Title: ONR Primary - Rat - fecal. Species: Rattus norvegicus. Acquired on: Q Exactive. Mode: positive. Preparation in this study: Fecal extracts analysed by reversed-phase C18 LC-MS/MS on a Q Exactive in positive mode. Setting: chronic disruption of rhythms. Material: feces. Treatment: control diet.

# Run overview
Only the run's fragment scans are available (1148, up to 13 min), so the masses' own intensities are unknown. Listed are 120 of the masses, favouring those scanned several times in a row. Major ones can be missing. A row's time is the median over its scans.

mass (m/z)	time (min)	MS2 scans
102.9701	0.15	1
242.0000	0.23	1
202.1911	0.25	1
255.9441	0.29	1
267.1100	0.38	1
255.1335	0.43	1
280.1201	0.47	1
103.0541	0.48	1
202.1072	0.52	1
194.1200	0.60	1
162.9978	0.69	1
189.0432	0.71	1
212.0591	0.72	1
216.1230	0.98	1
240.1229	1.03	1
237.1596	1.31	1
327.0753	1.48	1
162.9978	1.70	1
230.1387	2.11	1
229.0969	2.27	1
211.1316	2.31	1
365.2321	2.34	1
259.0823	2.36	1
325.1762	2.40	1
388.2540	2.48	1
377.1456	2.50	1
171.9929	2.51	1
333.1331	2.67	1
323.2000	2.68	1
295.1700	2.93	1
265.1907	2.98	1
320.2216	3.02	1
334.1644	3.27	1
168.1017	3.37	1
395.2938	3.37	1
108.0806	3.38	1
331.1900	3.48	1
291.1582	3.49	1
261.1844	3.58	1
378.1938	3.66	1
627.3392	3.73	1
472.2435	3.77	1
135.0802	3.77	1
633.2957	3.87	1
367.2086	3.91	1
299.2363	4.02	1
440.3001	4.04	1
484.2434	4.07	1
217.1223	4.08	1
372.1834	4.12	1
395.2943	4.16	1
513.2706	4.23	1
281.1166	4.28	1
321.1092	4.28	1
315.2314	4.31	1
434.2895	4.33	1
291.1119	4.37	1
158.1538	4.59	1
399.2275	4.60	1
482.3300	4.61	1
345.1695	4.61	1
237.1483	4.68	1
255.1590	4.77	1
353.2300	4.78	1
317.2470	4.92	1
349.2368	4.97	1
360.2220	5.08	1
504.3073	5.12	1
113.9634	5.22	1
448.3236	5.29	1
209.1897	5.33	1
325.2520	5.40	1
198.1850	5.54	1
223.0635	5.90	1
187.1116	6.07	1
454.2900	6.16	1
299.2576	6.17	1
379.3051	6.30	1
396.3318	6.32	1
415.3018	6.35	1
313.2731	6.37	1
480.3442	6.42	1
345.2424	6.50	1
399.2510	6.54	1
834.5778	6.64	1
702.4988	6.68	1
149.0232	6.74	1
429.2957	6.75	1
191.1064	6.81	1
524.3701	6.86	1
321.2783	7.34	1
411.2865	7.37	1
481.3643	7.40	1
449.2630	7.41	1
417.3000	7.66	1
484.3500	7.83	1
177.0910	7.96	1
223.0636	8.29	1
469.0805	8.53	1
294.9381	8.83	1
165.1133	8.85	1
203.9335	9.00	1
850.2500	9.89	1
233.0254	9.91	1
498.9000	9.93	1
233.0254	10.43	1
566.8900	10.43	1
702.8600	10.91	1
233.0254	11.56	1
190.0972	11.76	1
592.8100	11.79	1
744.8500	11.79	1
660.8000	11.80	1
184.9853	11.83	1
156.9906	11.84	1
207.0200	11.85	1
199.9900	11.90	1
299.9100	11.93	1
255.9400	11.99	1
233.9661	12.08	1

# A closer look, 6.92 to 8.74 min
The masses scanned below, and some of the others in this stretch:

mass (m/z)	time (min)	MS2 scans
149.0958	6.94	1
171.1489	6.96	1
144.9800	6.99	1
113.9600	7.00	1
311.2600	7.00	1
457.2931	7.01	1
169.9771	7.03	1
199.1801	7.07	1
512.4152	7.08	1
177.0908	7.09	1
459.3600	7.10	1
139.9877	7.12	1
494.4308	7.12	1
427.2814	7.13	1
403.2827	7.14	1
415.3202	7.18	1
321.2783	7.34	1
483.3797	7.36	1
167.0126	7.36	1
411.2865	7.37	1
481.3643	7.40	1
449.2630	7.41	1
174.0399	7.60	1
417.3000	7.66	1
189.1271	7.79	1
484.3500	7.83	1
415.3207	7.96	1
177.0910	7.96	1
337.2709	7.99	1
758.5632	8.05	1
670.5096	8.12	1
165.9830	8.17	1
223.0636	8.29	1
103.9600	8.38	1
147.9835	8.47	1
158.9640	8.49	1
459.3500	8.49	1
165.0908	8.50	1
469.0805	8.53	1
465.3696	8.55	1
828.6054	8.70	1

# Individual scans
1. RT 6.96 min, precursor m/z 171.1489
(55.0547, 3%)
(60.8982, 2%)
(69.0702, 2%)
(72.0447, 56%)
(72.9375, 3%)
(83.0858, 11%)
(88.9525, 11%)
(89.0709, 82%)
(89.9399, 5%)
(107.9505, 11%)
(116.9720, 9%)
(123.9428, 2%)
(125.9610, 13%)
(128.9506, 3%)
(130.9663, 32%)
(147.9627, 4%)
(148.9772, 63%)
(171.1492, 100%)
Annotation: Tentatively 3-Cyclohexyl-1,1-dimethylurea, CN(C)C(=O)NC1CCCCC1 (C9H18N2O, [M+H]+).
Fragment ions:
- m/z 171.1492 C9H19N2O+ precursor
- m/z 89.0709 C3H9N2O+
- m/z 83.0858 C6H11+
- m/z 72.0447 C3H6NO+
Possible structures for C9H18N2O [M+H]+ (probability):
- 3-Cyclohexyl-1,1-dimethylurea, CN(C)C(=O)NC1CCCCC1, p=59%
- other, p=41%

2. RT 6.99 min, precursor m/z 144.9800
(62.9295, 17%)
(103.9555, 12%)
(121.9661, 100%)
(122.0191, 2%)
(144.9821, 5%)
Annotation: Reads as inorganic or metal-containing ion.

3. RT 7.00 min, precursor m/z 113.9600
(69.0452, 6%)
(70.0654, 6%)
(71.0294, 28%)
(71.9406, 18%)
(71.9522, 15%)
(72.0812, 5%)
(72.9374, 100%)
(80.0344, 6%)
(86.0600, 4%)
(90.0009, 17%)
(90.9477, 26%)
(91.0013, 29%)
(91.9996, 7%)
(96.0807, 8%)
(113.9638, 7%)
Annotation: Not annotated.

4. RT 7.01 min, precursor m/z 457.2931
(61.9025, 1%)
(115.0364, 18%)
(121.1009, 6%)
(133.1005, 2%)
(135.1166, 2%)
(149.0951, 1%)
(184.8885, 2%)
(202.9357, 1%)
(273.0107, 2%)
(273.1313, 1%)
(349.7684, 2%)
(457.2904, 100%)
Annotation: By mass alone: 135.1166 C10H15+, 133.1005 C10H13+, 121.1009 C9H13+.

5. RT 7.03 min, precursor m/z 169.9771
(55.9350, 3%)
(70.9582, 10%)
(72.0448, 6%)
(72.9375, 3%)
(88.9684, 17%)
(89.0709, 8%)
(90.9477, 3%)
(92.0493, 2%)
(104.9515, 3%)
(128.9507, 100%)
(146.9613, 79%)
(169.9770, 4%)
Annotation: Reads as inorganic or metal-containing ion.

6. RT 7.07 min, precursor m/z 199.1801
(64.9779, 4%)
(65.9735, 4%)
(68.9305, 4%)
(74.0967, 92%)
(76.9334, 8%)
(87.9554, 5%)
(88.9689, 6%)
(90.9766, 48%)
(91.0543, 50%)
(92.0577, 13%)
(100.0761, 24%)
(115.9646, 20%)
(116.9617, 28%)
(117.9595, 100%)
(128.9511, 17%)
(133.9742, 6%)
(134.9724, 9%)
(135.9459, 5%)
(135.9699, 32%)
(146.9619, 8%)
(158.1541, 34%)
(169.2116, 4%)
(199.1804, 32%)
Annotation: Best ion formula, uncertain: C11H23N2O+. This scan alone may not settle the call. Much of the strong signal is not assigned to this ion.

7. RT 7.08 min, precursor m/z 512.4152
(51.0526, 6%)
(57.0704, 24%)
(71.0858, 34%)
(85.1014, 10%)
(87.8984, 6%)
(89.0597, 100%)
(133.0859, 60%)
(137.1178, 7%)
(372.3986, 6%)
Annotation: Likely Dodecylheptaglycol, CCCCCCCCCCCCOCCOCCOCCOCCOCCOCCOCCO or a close isomer (C26H54O8, [M+NH4]+). Likely class: Organooxygen compounds.
Fragment ions:
- m/z 133.0859 C6H13O3+
- m/z 89.0597 C4H9O2+
- m/z 85.1014 C6H13+
- m/z 71.0858 C5H11+
- m/z 57.0704 C4H9+

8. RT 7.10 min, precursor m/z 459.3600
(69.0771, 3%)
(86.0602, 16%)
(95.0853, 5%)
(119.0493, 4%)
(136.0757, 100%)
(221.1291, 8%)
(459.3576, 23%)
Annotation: By mass alone: 136.0757 C8H10NO+, 86.0602 C4H8NO+. Often a marker: 136.0757 (tyrosine immonium); isomers are possible. Formula candidates: C25H51N2O3S+, score 0.15.

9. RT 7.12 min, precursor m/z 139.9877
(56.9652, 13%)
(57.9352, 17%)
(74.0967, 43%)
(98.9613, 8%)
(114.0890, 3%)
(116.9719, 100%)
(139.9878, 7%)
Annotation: Reads as inorganic or metal-containing ion.

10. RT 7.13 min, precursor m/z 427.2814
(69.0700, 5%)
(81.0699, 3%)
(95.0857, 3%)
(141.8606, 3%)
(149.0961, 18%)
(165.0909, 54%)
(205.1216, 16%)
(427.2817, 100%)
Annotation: Formula candidates: C20H44O7P+, score 0.62; C25H40NaO4+, score 0.14; C22H39N2O6+, score 0.12. Top candidate: [M+H]+ of C20H43O7P. Assuming C20H44O7P+: assigned product ions: 205.1216 C13H17O2+, 165.0909 C10H13O2+, 149.0961 C10H13O+, 95.0857 C7H11+, 81.0699 C6H9+, 69.0700 C5H9+.

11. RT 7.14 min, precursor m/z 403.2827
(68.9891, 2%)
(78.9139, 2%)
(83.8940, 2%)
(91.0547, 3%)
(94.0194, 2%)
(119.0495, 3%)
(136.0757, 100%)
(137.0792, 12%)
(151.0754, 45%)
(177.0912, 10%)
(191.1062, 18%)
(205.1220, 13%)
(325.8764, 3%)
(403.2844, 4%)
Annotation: Composition C25H39O4+; not identified further. This scan alone may not settle the call. Much of the strong signal is not assigned to this ion.

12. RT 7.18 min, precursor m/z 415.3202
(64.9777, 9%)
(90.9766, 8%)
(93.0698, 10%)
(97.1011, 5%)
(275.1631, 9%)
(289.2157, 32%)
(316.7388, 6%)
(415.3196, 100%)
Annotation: Composition C27H43O3+; not identified further. This scan alone may not settle the call.
Fragment ions:
- m/z 415.3196 C27H43O3+ precursor
- m/z 289.2157 C19H29O2+
- m/z 275.1631 C17H23O3+
- m/z 97.1011 C7H13+
- m/z 93.0698 C7H9+
Possible structures for C27H42O3 [M+H]+ (probability):
- CCCCCCC(C)(C)c1cc2c(c3c1CCCO3)C1CC(O)CCC1C(C)(C)O2, p=6%
- CCCCCCC(C)(C)c1cc(OC(C)C)c2c(c1)OC(C)(C)C1CCC(=O)CC21, p=5%
- C=C(CCC(C)C1CCC2=C3OC(=O)C4CC(O)CCC4(C)C3CCC21C)C(C)C, p=5%
- other, p=84%

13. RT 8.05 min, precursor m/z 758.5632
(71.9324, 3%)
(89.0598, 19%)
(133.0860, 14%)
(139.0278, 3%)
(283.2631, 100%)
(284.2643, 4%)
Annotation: Likely CCCCCCCCCCCCCCCC(=O)OCCOCCOCCOCCOCCOCCOCCOCCOCCOCCOCCO or a close isomer (C38H76O13, [M+NH4]+). Likely class: Fatty Acyls.
Fragment ions:
- m/z 283.2631 C18H35O2+
- m/z 133.0860 C6H13O3+
- m/z 89.0598 C4H9O2+

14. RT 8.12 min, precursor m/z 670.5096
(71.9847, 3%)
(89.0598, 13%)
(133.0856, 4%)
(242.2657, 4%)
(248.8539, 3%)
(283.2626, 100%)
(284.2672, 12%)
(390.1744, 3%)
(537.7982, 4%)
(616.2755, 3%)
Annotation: [M+NH4]+ of C34H68O11; a weak lead is CCCCCCCCCCCCCCCC(=O)OCCOCCOCCOCCOCCOCCOCCOCCOCCO or something close to it. Likely class: Fatty Acyls.
Fragment ions:
- m/z 283.2626 C18H35O2+
- m/z 133.0856 C6H13O3+
- m/z 89.0598 C4H9O2+

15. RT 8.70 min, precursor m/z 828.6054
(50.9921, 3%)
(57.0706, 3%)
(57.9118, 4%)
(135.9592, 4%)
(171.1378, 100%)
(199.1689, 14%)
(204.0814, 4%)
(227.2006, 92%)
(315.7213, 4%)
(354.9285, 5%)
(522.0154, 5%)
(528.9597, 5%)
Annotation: Likely CCCCCCCCCCCC(=O)OCCOCCOCCOCCOCCOCCOCCOCCOCCOCCOCCOC(=O)CCCCCCC or a close isomer (C42H82O14, [M+NH4]+).
Fragment ions:
- m/z 227.2006 C14H27O2+
- m/z 204.0814 C15H10N+
- m/z 199.1689 C12H23O2+
- m/z 171.1378 C10H19O2+

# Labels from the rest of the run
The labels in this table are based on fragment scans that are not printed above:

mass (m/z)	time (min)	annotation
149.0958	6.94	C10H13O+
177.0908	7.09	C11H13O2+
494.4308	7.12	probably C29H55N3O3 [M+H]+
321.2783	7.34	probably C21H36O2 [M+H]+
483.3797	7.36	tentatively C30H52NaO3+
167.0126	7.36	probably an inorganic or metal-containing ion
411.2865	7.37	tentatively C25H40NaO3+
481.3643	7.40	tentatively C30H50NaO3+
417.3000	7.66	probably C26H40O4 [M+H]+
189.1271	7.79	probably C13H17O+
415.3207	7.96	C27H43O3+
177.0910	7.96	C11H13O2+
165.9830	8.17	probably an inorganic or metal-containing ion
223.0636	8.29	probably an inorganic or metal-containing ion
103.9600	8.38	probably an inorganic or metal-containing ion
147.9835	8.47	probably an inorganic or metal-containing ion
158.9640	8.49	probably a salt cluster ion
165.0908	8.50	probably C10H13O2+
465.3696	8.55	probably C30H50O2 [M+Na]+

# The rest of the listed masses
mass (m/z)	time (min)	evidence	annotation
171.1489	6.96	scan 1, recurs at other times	tentatively 3-Cyclohexyl-1,1-dimethylurea, C9H18N2O [M+H]+ (perhaps background, or a peak's tail)
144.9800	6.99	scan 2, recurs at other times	probably an inorganic or metal-containing ion (perhaps background, or a peak's tail)
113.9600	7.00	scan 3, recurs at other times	not assigned (perhaps background, or a peak's tail)
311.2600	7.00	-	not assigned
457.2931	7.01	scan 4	not assigned
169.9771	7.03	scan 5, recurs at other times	probably an inorganic or metal-containing ion (perhaps background, or a peak's tail)
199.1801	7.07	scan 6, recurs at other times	tentatively C11H23N2O+ (the spectrum may be mixed) (perhaps background, or a peak's tail)
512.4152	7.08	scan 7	likely Dodecylheptaglycol or an isomer, C26H54O8 [M+NH4]+, usually a lab contaminant
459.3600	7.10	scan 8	not assigned
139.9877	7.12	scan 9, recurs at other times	probably an inorganic or metal-containing ion (perhaps background, or a peak's tail)
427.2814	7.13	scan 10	not assigned
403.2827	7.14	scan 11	probably C25H39O4+ (the spectrum may be mixed)
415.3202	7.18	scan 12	probably C27H43O3+
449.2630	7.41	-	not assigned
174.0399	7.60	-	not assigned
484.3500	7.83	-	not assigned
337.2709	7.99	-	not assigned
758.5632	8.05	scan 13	likely CCCCCCCCCCCCCCCC(=O)OCCOCCOCCOCCOCCOCCOCCOCCOCCOCCOCCO or an isomer, C38H76O13 [M+NH4]+, usually a lab contaminant
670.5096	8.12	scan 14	tentatively CCCCCCCCCCCCCCCC(=O)OCCOCCOCCOCCOCCOCCOCCOCCOCCO or an isomer, C34H68O11 [M+NH4]+, usually a lab contaminant
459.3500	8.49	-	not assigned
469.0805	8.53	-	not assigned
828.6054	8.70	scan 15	likely CCCCCCCCCCCC(=O)OCCOCCOCCOCCOCCOCCOCCOCCOCCOCCOCCOC(=O)CCCCCCC or an isomer, C42H82O14 [M+NH4]+, usually a lab contaminant